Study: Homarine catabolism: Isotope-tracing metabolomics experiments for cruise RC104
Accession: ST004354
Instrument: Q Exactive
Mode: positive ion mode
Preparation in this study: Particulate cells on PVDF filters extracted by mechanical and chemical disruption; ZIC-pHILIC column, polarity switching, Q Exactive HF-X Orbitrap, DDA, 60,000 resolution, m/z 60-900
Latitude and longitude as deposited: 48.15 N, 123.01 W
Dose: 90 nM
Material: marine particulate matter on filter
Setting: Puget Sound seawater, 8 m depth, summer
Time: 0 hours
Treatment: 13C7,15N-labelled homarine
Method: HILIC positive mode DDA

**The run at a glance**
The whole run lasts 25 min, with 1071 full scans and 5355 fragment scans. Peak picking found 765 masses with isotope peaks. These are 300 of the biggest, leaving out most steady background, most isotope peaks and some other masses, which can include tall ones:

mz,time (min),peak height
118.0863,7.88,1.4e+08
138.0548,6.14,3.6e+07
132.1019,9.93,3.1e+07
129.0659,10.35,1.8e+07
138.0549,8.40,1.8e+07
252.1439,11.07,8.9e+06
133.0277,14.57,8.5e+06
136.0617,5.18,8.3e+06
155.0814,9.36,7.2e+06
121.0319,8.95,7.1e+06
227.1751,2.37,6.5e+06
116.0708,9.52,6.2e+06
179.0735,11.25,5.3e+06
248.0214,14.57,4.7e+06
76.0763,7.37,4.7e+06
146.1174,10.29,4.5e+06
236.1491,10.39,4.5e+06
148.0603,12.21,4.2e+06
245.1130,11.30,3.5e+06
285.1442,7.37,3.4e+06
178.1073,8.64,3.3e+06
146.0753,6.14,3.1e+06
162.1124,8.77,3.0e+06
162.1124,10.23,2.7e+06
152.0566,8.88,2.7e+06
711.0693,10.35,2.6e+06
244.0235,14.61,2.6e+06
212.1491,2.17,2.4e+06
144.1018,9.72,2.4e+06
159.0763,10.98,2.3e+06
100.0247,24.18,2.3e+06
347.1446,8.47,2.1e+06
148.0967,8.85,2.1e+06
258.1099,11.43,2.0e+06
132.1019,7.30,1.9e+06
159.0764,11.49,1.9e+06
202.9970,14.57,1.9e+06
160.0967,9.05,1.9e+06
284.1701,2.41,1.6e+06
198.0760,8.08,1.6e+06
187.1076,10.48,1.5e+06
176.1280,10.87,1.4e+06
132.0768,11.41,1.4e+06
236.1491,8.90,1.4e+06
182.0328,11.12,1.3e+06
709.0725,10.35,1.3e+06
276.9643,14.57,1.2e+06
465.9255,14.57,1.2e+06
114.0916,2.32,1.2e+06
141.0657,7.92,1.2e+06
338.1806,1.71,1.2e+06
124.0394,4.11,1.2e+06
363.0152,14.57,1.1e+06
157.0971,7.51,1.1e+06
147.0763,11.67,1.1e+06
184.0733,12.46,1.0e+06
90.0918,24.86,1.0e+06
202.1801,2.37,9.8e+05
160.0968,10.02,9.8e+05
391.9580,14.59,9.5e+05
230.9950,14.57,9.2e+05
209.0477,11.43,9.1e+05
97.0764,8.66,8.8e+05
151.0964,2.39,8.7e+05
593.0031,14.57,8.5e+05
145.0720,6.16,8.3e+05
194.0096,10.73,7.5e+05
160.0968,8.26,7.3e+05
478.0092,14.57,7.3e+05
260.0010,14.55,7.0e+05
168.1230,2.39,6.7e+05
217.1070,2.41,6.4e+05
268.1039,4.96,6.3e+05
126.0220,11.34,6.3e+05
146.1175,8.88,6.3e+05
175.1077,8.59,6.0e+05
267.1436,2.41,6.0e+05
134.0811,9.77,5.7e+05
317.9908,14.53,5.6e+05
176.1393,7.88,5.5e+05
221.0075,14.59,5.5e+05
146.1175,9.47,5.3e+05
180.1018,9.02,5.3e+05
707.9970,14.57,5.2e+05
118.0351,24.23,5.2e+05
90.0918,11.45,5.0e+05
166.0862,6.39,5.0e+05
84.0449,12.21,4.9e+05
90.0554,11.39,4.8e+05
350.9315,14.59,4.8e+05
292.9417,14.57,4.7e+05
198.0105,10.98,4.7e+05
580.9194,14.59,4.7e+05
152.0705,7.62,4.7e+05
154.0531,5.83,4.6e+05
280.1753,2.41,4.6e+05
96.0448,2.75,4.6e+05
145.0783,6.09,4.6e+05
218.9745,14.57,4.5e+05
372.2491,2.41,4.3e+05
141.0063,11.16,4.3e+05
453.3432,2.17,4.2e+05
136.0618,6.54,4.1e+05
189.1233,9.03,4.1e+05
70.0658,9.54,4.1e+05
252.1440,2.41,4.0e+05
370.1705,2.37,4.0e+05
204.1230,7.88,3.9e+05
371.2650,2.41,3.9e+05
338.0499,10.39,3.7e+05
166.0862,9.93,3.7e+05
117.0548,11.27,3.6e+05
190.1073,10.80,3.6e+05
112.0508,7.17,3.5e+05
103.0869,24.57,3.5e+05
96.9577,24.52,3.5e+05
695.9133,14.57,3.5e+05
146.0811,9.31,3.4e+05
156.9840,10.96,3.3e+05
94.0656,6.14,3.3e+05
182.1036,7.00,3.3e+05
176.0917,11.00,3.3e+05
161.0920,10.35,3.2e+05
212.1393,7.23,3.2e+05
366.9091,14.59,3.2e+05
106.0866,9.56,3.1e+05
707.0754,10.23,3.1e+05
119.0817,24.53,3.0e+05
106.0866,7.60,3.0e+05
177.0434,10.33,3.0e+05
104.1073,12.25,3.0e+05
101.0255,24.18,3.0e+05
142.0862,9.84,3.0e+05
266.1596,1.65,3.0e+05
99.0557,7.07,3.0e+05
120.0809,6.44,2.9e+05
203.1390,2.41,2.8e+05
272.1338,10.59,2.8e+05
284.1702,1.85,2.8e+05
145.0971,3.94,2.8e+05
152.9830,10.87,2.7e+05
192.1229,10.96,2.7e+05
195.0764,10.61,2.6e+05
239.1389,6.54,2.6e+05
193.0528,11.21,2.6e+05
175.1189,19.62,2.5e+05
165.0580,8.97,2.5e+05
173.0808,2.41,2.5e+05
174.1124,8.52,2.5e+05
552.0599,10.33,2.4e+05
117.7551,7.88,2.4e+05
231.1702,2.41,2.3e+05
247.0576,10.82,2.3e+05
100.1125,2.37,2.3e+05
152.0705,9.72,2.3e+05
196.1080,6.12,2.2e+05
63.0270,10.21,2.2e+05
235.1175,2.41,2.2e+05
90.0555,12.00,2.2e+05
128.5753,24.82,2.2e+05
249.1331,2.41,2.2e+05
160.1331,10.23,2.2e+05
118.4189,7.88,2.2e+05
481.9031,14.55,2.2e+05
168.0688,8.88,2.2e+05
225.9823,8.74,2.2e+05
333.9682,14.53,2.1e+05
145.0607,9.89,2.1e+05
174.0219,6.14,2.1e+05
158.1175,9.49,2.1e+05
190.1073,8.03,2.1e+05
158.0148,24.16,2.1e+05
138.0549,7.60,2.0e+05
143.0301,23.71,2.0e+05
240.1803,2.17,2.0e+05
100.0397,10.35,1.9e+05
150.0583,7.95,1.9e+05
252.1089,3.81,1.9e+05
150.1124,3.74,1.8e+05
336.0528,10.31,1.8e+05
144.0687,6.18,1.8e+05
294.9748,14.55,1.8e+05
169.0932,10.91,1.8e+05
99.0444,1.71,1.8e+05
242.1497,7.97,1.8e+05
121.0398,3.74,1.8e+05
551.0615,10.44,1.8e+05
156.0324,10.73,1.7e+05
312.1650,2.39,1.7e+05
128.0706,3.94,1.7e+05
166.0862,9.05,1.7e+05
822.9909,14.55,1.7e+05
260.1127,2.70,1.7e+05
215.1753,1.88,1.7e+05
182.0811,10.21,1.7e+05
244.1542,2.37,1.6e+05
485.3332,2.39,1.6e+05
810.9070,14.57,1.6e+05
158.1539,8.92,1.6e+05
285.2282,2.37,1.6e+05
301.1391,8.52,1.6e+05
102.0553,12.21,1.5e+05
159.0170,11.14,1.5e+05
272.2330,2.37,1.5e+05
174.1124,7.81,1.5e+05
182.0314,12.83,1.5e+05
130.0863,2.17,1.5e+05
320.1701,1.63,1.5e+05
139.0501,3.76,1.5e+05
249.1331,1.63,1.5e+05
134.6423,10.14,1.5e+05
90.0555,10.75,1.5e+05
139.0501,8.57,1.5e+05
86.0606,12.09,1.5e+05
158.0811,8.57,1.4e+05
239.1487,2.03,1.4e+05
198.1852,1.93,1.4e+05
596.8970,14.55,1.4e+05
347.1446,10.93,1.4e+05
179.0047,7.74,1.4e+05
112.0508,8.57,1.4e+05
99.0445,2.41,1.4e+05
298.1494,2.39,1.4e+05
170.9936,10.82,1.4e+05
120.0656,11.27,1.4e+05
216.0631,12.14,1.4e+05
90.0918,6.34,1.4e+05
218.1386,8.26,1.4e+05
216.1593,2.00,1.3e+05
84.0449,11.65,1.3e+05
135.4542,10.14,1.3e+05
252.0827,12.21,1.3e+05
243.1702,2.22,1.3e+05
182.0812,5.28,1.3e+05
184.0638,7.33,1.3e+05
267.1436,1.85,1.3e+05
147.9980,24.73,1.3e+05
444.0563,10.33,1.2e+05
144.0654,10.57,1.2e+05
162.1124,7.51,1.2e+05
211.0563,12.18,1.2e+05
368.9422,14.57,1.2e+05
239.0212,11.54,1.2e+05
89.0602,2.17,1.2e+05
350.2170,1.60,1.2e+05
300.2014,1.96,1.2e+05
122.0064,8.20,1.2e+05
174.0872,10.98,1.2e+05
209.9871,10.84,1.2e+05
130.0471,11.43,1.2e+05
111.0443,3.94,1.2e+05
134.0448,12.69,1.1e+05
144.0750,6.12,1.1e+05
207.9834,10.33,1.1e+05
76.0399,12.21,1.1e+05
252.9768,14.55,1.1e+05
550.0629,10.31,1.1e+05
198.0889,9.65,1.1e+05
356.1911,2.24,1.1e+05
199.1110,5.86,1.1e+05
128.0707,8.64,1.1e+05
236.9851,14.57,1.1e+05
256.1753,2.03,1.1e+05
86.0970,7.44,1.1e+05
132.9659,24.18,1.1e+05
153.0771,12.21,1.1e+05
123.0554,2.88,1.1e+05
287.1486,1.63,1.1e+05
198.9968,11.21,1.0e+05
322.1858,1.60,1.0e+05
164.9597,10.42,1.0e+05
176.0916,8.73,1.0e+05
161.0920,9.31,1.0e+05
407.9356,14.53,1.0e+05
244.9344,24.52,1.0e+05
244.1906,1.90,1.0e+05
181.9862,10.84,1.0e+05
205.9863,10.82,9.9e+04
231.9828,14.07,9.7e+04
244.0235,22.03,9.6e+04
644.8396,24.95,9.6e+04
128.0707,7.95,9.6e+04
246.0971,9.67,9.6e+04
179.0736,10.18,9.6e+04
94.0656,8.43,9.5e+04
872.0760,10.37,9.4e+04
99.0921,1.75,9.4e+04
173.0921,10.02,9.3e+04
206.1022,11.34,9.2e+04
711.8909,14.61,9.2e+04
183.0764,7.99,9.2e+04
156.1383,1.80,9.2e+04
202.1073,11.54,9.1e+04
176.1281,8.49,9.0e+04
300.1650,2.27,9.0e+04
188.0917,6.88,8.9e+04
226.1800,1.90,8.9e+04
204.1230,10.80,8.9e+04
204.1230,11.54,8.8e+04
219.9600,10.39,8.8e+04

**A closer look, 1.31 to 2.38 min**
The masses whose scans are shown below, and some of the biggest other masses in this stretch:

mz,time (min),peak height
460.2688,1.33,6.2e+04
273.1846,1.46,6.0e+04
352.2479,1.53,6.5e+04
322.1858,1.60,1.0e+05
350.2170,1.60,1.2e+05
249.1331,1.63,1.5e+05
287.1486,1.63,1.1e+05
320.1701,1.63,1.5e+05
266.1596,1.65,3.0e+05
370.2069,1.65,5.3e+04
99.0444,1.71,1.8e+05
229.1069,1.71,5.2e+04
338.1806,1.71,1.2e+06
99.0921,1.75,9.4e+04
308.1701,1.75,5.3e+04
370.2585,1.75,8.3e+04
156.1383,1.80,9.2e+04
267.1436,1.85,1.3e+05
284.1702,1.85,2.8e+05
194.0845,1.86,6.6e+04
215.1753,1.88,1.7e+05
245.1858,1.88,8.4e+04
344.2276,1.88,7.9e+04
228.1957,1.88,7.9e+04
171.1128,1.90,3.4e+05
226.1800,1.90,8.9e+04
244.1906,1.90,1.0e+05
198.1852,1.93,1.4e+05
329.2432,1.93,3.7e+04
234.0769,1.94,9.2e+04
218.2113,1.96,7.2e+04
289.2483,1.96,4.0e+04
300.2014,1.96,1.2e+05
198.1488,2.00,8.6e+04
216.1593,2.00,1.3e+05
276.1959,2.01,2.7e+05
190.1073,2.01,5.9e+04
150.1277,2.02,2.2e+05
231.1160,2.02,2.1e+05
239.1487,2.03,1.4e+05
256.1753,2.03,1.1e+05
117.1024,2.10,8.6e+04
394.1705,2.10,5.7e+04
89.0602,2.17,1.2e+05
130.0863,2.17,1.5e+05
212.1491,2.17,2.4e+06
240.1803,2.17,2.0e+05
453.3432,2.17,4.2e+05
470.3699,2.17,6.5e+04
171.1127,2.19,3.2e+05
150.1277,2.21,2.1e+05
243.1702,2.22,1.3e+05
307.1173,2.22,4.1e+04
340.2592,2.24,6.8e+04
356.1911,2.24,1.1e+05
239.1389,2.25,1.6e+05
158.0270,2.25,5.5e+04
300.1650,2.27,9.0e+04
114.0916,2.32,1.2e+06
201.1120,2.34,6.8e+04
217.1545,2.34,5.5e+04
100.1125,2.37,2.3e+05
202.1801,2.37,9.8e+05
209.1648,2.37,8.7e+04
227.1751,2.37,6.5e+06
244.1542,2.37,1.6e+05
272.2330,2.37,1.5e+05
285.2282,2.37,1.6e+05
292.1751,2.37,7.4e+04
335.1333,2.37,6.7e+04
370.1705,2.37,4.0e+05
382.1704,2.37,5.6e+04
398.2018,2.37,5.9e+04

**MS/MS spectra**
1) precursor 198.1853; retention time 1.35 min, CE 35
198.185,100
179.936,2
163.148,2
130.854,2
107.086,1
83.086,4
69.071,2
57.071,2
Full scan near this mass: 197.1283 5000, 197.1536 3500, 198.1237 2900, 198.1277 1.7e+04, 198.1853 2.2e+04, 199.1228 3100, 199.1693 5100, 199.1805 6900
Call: Ion formula C12H24NO+; adduct and structure open. (p = 0.98).
Ranked candidates: 0.20 12-Aminododecanoic acid, NCCCCCCCCCCCC(=O)O as [M+H-H2O]+ | 0.06 Azacyclotridecan-2-one, O=C1CCCCCCCCCCCN1 as [M+H]+ | 0.06 4-(2,2,3-trimethylcyclopentyl)butanamide, CC1CCC(CCCC(N)=O)C1(C)C as [M+H]+ | 0.68 not listed

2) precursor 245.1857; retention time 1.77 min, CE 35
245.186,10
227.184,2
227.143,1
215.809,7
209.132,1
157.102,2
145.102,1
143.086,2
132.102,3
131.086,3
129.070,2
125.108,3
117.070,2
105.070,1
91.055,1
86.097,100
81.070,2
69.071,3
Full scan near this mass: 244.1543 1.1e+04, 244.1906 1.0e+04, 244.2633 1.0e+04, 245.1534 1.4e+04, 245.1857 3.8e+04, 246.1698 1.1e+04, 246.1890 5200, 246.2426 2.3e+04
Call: Ion C12H25N2O3+, likely [M+H]+ of C12H24N2O3; structure open. (p = 0.97). Likely class: Carboxylic acids and derivatives.
Ranked candidates for C12H24N2O3 [M+H]+: 0.06 Isoleucylisoleucine, CCC(C)C(N)C(=O)NC(C(=O)O)C(C)CC | 0.05 Leucylleucine, CC(C)CC(N)C(=O)NC(CC(C)C)C(=O)O | 0.05 H-Leu-Ile-OH, CCC(C)C(NC(=O)C(N)CC(C)C)C(=O)O | 0.04 H-Ile-Leu-OH, CCC(C)C(N)C(=O)NC(CC(C)C)C(=O)O | 0.80 not listed

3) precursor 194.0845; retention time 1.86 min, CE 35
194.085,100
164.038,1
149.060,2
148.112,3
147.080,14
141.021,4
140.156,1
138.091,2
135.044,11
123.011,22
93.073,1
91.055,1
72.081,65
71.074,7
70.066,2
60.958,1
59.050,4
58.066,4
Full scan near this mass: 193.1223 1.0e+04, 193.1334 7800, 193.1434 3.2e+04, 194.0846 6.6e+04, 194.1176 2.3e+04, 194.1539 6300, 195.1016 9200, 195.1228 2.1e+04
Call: Best ion formula, uncertain: C7H16NO3S+. (p = 0.77)

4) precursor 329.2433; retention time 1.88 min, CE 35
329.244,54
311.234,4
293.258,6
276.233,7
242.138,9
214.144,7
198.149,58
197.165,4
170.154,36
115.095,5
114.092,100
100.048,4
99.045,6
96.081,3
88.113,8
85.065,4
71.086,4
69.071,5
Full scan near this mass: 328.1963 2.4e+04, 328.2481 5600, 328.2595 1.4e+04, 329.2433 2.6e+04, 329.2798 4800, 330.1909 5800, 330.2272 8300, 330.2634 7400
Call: Ion C17H33N2O4+, likely [M+H]+ of C17H32N2O4; structure open. (p = 0.97). Likely class: Fatty Acyls.
Ranked candidates for C17H32N2O4 [M+H]+: 0.21 CCCCCNC(=O)CCCCC(=O)NCCCCCC(=O)O (in silico) | 0.79 not listed

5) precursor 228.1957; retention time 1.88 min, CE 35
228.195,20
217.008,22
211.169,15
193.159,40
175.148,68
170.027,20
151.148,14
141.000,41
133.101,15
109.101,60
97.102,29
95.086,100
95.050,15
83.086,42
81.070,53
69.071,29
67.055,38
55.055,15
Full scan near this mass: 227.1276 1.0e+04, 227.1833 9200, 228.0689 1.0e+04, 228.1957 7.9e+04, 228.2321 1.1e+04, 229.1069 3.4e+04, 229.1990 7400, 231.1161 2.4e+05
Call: Ion formula C13H26NO2+; adduct and structure open. (p = 1.00) Likely class: Fatty Acyls.

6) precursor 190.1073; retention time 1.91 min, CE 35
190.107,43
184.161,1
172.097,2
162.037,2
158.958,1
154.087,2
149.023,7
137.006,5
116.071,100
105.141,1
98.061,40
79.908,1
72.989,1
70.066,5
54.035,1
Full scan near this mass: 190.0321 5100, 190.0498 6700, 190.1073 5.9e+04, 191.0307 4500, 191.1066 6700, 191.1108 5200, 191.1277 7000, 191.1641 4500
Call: Ion formula C8H16NO4+; adduct and structure open. (p = 1.00) Likely class: Carboxylic acids and derivatives.

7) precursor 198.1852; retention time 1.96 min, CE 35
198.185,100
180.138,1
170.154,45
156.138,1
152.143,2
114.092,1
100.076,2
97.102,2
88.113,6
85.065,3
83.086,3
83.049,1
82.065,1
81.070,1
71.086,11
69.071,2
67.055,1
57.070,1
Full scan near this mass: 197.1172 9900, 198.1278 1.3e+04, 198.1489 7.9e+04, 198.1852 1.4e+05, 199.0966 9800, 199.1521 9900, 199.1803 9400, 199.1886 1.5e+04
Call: Ion formula C12H24NO+; adduct and structure open. (p = 1.00)

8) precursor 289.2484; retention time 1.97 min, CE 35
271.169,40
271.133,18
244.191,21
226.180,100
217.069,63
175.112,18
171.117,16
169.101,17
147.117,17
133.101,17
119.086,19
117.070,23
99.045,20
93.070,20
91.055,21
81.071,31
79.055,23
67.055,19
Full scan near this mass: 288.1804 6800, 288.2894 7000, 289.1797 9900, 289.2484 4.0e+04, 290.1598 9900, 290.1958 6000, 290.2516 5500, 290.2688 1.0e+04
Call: Precursor loses C2H7N to 244.191. Small ions: 81.071 C6H9+. No formula scored well. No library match.

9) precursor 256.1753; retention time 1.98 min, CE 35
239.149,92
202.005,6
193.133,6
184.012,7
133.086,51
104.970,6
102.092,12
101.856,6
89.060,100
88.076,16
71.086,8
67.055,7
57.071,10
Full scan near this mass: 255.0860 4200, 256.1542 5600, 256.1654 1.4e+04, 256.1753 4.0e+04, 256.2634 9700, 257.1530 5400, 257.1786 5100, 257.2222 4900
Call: Precursor loses NH3 to 239.149. Likely pentaethylene glycol, OCCOCCOCCOCCOCCO (C10H22O6, [M+NH4]+). (p = 0.87).
Ranked candidates for C10H22O6 [M+NH4]+: 0.87 pentaethylene glycol, OCCOCCOCCOCCOCCO | 0.13 not listed

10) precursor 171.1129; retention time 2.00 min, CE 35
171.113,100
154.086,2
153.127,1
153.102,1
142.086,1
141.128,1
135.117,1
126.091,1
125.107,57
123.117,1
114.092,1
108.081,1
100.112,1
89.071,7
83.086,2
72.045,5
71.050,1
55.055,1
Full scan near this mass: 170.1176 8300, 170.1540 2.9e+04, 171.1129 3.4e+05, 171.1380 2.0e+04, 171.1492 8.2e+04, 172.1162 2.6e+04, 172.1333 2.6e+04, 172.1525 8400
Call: Ion C8H15N2O2+, likely [M+H]+ of C8H14N2O2; structure open. (p = 0.85)

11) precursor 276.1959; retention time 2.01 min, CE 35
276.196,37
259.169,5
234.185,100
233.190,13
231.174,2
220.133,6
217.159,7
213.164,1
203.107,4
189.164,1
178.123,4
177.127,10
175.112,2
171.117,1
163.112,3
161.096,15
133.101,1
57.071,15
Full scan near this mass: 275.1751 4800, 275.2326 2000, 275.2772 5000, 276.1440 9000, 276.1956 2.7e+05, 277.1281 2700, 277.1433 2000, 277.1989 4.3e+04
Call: Ion formula C17H26NO2+; adduct and structure open. (p = 0.93).
Ranked candidates for C17H25NO2 [M+H]+: 0.10 CC(C)(C)c1cc(C2CC(=O)N2)cc(C(C)(C)C)c1O (in silico) | 0.03 3-(3,5-ditert-butyl-2-hydroxyphenyl)prop-2-enamide, CC(C)(C)c1cc(C=CC(N)=O)c(O)c(C(C)(C)C)c1 | 0.87 not listed

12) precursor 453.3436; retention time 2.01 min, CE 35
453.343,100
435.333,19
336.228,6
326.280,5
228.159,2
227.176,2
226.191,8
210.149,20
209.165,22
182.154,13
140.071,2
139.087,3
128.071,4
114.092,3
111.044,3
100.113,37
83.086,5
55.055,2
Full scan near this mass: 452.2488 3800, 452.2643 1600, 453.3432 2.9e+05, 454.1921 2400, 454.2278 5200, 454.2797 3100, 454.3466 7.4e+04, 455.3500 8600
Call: Ion formula C24H45N4O4+; adduct and structure open. (p = 0.99) Likely class: Lactams.

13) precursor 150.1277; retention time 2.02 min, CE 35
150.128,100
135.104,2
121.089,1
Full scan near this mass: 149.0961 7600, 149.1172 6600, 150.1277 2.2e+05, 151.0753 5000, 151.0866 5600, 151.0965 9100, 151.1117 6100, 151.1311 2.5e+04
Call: Ion formula C10H16N+; adduct and structure open. (p = 1.00)

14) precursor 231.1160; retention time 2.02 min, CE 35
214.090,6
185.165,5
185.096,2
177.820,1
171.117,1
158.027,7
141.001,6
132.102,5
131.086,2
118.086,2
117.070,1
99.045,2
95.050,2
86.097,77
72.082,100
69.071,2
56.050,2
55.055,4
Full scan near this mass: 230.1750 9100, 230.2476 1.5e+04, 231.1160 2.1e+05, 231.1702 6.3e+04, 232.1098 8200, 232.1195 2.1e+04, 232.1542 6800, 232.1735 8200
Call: Ion formula C10H19N2O2S+; adduct and structure open. (p = 0.96)

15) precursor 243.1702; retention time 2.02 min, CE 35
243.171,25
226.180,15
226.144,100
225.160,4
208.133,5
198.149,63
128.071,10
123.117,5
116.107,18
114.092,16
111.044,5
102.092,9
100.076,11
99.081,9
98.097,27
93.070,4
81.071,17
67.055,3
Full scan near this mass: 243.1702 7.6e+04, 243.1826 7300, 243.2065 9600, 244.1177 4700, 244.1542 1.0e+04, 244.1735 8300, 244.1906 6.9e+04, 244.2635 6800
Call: Ion formula C12H23N2O3+; adduct and structure open. (p = 1.00).
Ranked candidates for C12H22N2O3 [M+H]+: 0.11 NC(=O)CCCCC(=O)NCCCCCC=O (in silico) | 0.89 not listed

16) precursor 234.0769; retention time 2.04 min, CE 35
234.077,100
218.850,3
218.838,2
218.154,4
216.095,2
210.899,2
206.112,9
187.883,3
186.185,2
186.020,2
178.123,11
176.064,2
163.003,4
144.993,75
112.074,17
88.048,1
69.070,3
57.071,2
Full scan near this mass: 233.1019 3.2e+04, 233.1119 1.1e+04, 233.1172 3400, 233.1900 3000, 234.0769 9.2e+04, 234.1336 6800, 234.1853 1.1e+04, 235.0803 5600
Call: [M+Na]+ of C7H17NO4S; best candidate, uncertain: C[N+](C)(CCO)CCCS(=O)(=O)[O-]. (p = 0.53). Likely class: Organic sulfonic acids and derivatives.
Ranked candidates for C7H17NO4S [M+Na]+: 0.53 C[N+](C)(CCO)CCCS(=O)(=O)[O-] | 0.47 not listed

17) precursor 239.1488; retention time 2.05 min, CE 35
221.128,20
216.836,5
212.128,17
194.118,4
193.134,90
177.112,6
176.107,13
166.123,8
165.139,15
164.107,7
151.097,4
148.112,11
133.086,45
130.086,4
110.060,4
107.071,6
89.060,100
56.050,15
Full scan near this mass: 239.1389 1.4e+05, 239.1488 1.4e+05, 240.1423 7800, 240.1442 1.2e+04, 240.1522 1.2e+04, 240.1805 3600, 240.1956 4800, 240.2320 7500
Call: Elutes with scan 9, and the two masses fit one molecule, C10H22O6, as [M+NH4]+ there and [M+H]+ here. Tentatively pentaethylene glycol, OCCOCCOCCOCCOCCO or a related isomer (C10H22O6, [M+H]+). The spectrum may be mixed.

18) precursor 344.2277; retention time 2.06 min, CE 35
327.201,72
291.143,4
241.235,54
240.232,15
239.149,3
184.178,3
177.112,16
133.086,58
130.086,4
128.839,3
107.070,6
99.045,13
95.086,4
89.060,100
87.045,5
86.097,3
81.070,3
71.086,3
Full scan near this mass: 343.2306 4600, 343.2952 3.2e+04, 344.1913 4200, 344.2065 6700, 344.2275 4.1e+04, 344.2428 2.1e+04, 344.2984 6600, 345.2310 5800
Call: Best structure, with high confidence: heptaethylene glycol, OCCOCCOCCOCCOCCOCCOCCO (C14H30O8, [M+NH4]+). (p = 0.93).
Ranked candidates for C14H30O8 [M+NH4]+: 0.93 heptaethylene glycol, OCCOCCOCCOCCOCCOCCOCCO | 0.07 not listed

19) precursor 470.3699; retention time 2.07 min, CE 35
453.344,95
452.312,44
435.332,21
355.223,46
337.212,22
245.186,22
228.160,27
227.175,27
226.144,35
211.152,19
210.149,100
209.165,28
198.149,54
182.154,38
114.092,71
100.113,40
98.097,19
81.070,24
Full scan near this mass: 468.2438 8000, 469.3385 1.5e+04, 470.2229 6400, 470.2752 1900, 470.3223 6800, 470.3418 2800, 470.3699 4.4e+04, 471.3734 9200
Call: Ion C24H48N5O4+, likely [M+NH4]+ of C24H44N4O4; structure open. Another ion of the same compound would help confirm this. (p = 0.87)

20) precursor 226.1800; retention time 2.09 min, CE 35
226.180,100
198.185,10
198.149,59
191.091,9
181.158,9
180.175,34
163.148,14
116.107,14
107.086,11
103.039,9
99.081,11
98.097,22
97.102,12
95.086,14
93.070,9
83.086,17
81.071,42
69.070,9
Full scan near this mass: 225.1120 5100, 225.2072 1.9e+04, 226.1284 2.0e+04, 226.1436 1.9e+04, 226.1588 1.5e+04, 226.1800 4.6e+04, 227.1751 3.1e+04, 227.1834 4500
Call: Ion formula C13H24NO2+; adduct and structure open. (p = 0.97)

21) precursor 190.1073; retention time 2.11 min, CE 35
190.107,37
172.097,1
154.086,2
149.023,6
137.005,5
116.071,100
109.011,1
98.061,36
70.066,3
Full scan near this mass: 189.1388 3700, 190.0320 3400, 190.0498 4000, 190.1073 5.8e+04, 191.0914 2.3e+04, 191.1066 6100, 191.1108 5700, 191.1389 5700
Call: Ion formula C8H16NO4+; adduct and structure open. (p = 1.00) Likely class: Carboxylic acids and derivatives.

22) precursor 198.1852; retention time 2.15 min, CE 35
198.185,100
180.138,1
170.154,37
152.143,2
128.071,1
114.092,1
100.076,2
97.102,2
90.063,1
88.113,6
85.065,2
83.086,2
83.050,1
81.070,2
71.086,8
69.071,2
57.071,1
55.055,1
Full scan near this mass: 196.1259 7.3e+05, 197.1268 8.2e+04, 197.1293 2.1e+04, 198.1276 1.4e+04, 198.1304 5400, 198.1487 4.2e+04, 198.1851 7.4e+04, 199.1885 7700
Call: Ion formula C12H24NO+; adduct and structure open. (p = 1.00)

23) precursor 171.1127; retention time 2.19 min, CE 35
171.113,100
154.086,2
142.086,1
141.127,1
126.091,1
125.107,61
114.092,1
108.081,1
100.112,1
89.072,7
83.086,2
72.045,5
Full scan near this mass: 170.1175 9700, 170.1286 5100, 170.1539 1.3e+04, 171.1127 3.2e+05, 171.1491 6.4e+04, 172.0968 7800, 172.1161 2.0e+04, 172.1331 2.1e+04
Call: Ion C8H15N2O2+, likely [M+H]+ of C8H14N2O2; structure open. (p = 0.85)

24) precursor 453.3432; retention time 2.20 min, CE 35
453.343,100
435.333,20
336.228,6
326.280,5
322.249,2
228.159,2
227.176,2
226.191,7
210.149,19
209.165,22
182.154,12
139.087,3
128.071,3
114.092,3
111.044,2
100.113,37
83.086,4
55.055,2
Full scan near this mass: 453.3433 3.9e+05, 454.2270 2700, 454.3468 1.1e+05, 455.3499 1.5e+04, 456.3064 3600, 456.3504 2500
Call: Appears at about the same time as scan 19, and the two masses fit one molecule, C24H44N4O4, as [M+NH4]+ there and [M+H]+ here. That would make the ion C24H45N4O4+.

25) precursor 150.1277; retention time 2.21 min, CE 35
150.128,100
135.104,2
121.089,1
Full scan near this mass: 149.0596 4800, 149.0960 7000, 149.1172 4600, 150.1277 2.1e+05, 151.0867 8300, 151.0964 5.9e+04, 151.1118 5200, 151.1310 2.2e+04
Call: Ion formula C10H16N+; adduct and structure open. (p = 1.00)

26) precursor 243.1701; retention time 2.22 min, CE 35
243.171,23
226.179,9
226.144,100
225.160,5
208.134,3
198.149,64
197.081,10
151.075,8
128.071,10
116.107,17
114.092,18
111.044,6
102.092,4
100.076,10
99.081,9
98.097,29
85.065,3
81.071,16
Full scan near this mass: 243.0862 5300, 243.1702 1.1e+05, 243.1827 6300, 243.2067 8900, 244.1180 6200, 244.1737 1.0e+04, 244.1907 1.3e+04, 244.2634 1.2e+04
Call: Ion formula C12H23N2O3+; adduct and structure open. (p = 1.00).
Ranked candidates for C12H22N2O3 [M+H]+: 0.11 NC(=O)CCCCC(=O)NCCCCCC=O (in silico) | 0.89 not listed

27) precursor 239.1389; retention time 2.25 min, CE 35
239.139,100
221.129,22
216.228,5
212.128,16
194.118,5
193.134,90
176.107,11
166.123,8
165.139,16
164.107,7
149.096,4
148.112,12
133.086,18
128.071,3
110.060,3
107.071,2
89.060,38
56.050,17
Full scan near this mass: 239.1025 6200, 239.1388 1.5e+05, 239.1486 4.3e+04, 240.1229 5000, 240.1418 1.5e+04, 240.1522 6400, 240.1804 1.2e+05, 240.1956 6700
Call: Best ion formula, uncertain: C12H19N2O3+. (p = 0.81)

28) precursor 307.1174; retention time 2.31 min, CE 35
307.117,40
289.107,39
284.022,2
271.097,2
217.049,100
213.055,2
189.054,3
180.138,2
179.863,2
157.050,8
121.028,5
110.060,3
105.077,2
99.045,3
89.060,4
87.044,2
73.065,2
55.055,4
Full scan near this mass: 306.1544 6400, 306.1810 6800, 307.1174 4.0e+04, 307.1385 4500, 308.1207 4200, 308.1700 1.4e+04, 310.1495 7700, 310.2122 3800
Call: Ion C16H19O6+, likely [M+H]+ of C16H18O6; structure open. (p = 0.92)

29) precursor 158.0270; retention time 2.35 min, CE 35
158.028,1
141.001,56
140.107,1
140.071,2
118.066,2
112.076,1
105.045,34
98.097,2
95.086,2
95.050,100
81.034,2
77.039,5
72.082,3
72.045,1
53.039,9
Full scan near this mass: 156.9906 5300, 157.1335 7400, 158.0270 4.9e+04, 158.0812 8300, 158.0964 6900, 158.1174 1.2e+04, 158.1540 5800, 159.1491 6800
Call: Ion formula C6H8NO2S+; adduct and structure open. (p = 1.00) Likely class: Benzene and substituted derivatives.

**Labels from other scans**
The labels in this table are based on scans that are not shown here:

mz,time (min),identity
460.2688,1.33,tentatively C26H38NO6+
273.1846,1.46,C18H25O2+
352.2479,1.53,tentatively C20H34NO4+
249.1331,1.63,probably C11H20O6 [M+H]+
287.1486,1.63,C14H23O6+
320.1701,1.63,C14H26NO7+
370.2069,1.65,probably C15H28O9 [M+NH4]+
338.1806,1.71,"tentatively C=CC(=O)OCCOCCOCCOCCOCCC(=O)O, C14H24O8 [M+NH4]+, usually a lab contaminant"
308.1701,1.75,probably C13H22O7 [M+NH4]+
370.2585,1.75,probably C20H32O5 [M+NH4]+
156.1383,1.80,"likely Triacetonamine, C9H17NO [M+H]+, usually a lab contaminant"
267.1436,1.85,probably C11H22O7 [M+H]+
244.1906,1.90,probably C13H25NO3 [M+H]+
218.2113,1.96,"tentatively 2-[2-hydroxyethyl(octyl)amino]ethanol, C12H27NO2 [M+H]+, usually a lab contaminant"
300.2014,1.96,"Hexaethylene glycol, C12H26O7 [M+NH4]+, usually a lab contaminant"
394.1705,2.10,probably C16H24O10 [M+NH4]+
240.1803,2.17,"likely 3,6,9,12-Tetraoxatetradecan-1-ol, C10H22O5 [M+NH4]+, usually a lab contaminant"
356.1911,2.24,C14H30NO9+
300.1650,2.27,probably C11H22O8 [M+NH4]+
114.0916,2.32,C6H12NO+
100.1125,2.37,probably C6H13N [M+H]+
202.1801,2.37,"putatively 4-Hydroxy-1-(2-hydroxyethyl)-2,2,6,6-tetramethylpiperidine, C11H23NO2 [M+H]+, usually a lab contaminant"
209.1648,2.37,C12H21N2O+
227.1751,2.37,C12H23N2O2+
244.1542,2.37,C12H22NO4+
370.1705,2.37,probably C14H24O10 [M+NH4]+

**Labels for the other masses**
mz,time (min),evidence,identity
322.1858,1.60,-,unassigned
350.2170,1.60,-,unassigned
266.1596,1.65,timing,probably [M+NH4]+ of the molecule that gives 249.1331 (C11H20O6)
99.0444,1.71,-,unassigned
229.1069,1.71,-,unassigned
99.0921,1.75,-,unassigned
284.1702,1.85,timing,probably [M+NH4]+ of the molecule that gives 267.1436 (C11H22O7)
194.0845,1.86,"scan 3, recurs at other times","tentatively C7H16NO3S+ (perhaps background, or a peak's tail)"
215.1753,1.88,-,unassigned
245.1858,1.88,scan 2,probably C12H24N2O3 [M+H]+
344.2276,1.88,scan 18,"heptaethylene glycol, C14H30O8 [M+NH4]+, usually a lab contaminant"
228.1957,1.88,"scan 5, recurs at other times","C13H26NO2+ (perhaps background, or a peak's tail)"
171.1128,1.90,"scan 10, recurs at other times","probably C8H14N2O2 [M+H]+ (perhaps background, or a peak's tail)"
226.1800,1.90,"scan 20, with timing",probably [M+H-H2O]+ of the molecule that gives 244.1906 (C13H25NO3)
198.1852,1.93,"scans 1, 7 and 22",C12H24NO+
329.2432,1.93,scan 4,probably C17H32N2O4 [M+H]+
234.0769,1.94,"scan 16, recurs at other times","tentatively C[N+](C)(CCO)CCCS(=O)(=O)[O-], C7H17NO4S [M+Na]+, usually a lab contaminant (perhaps background, or a peak's tail)"
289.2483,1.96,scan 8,unassigned
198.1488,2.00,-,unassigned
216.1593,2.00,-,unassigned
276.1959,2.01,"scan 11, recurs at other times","C17H26NO2+ (perhaps background, or a peak's tail)"
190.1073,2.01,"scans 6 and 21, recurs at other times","C8H16NO4+ (perhaps background, or a peak's tail)"
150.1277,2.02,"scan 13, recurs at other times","C10H16N+ (perhaps background, or a peak's tail)"
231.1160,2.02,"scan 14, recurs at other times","C10H19N2O2S+ (perhaps background, or a peak's tail)"
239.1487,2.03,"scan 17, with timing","probably [M+H]+ of the molecule that gives 256.1753 (likely pentaethylene glycol), usually a lab contaminant"
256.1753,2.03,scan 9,"likely pentaethylene glycol, C10H22O6 [M+NH4]+, usually a lab contaminant"
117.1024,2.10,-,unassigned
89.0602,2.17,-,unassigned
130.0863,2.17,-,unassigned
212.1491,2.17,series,"probably an ethoxylated polymer, in a series with steps of C2H4O"
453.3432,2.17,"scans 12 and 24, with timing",probably [M+H]+ of the molecule that gives 470.3699 (C24H44N4O4)
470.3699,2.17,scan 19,probably C24H44N4O4 [M+NH4]+
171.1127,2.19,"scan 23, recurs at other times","probably C8H14N2O2 [M+H]+ (perhaps background, or a peak's tail)"
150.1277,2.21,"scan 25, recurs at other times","C10H16N+ (perhaps background, or a peak's tail)"
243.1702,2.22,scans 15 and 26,C12H23N2O3+
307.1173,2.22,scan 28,probably C16H18O6 [M+H]+
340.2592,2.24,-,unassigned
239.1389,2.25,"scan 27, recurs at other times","tentatively C12H19N2O3+ (perhaps background, or a peak's tail)"
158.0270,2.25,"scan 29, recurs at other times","C6H8NO2S+ (perhaps background, or a peak's tail)"
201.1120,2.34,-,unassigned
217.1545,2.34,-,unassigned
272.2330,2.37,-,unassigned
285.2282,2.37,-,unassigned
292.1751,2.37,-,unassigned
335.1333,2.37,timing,probably [M+H-H2O]+ of the molecule that gives 370.1705 (C14H24O10)
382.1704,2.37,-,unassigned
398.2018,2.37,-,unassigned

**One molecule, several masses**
- At 1.63 min, 2 masses probably come from one molecule, C11H20O6: 249.1331 [M+H]+ and 266.1596 [M+NH4]+.
- At 1.85 min, 2 masses probably come from one molecule, C11H22O7: 267.1436 [M+H]+ and 284.1702 [M+NH4]+.
- At 1.90 min, 2 masses probably come from one molecule, C13H25NO3: 244.1906 [M+H]+ and 226.1800 [M+H-H2O]+.
- At 2.03 min, 2 masses probably come from one molecule, likely pentaethylene glycol (C10H22O6), usually a lab contaminant: 256.1753 [M+NH4]+ and 239.1487 [M+H]+.
- At 2.17 min, 2 masses probably come from one molecule, C24H44N4O4: 470.3699 [M+NH4]+ and 453.3432 [M+H]+.
- At 2.37 min, 2 masses probably come from one molecule, C14H24O10: 370.1705 [M+NH4]+ and 335.1333 [M+H-H2O]+.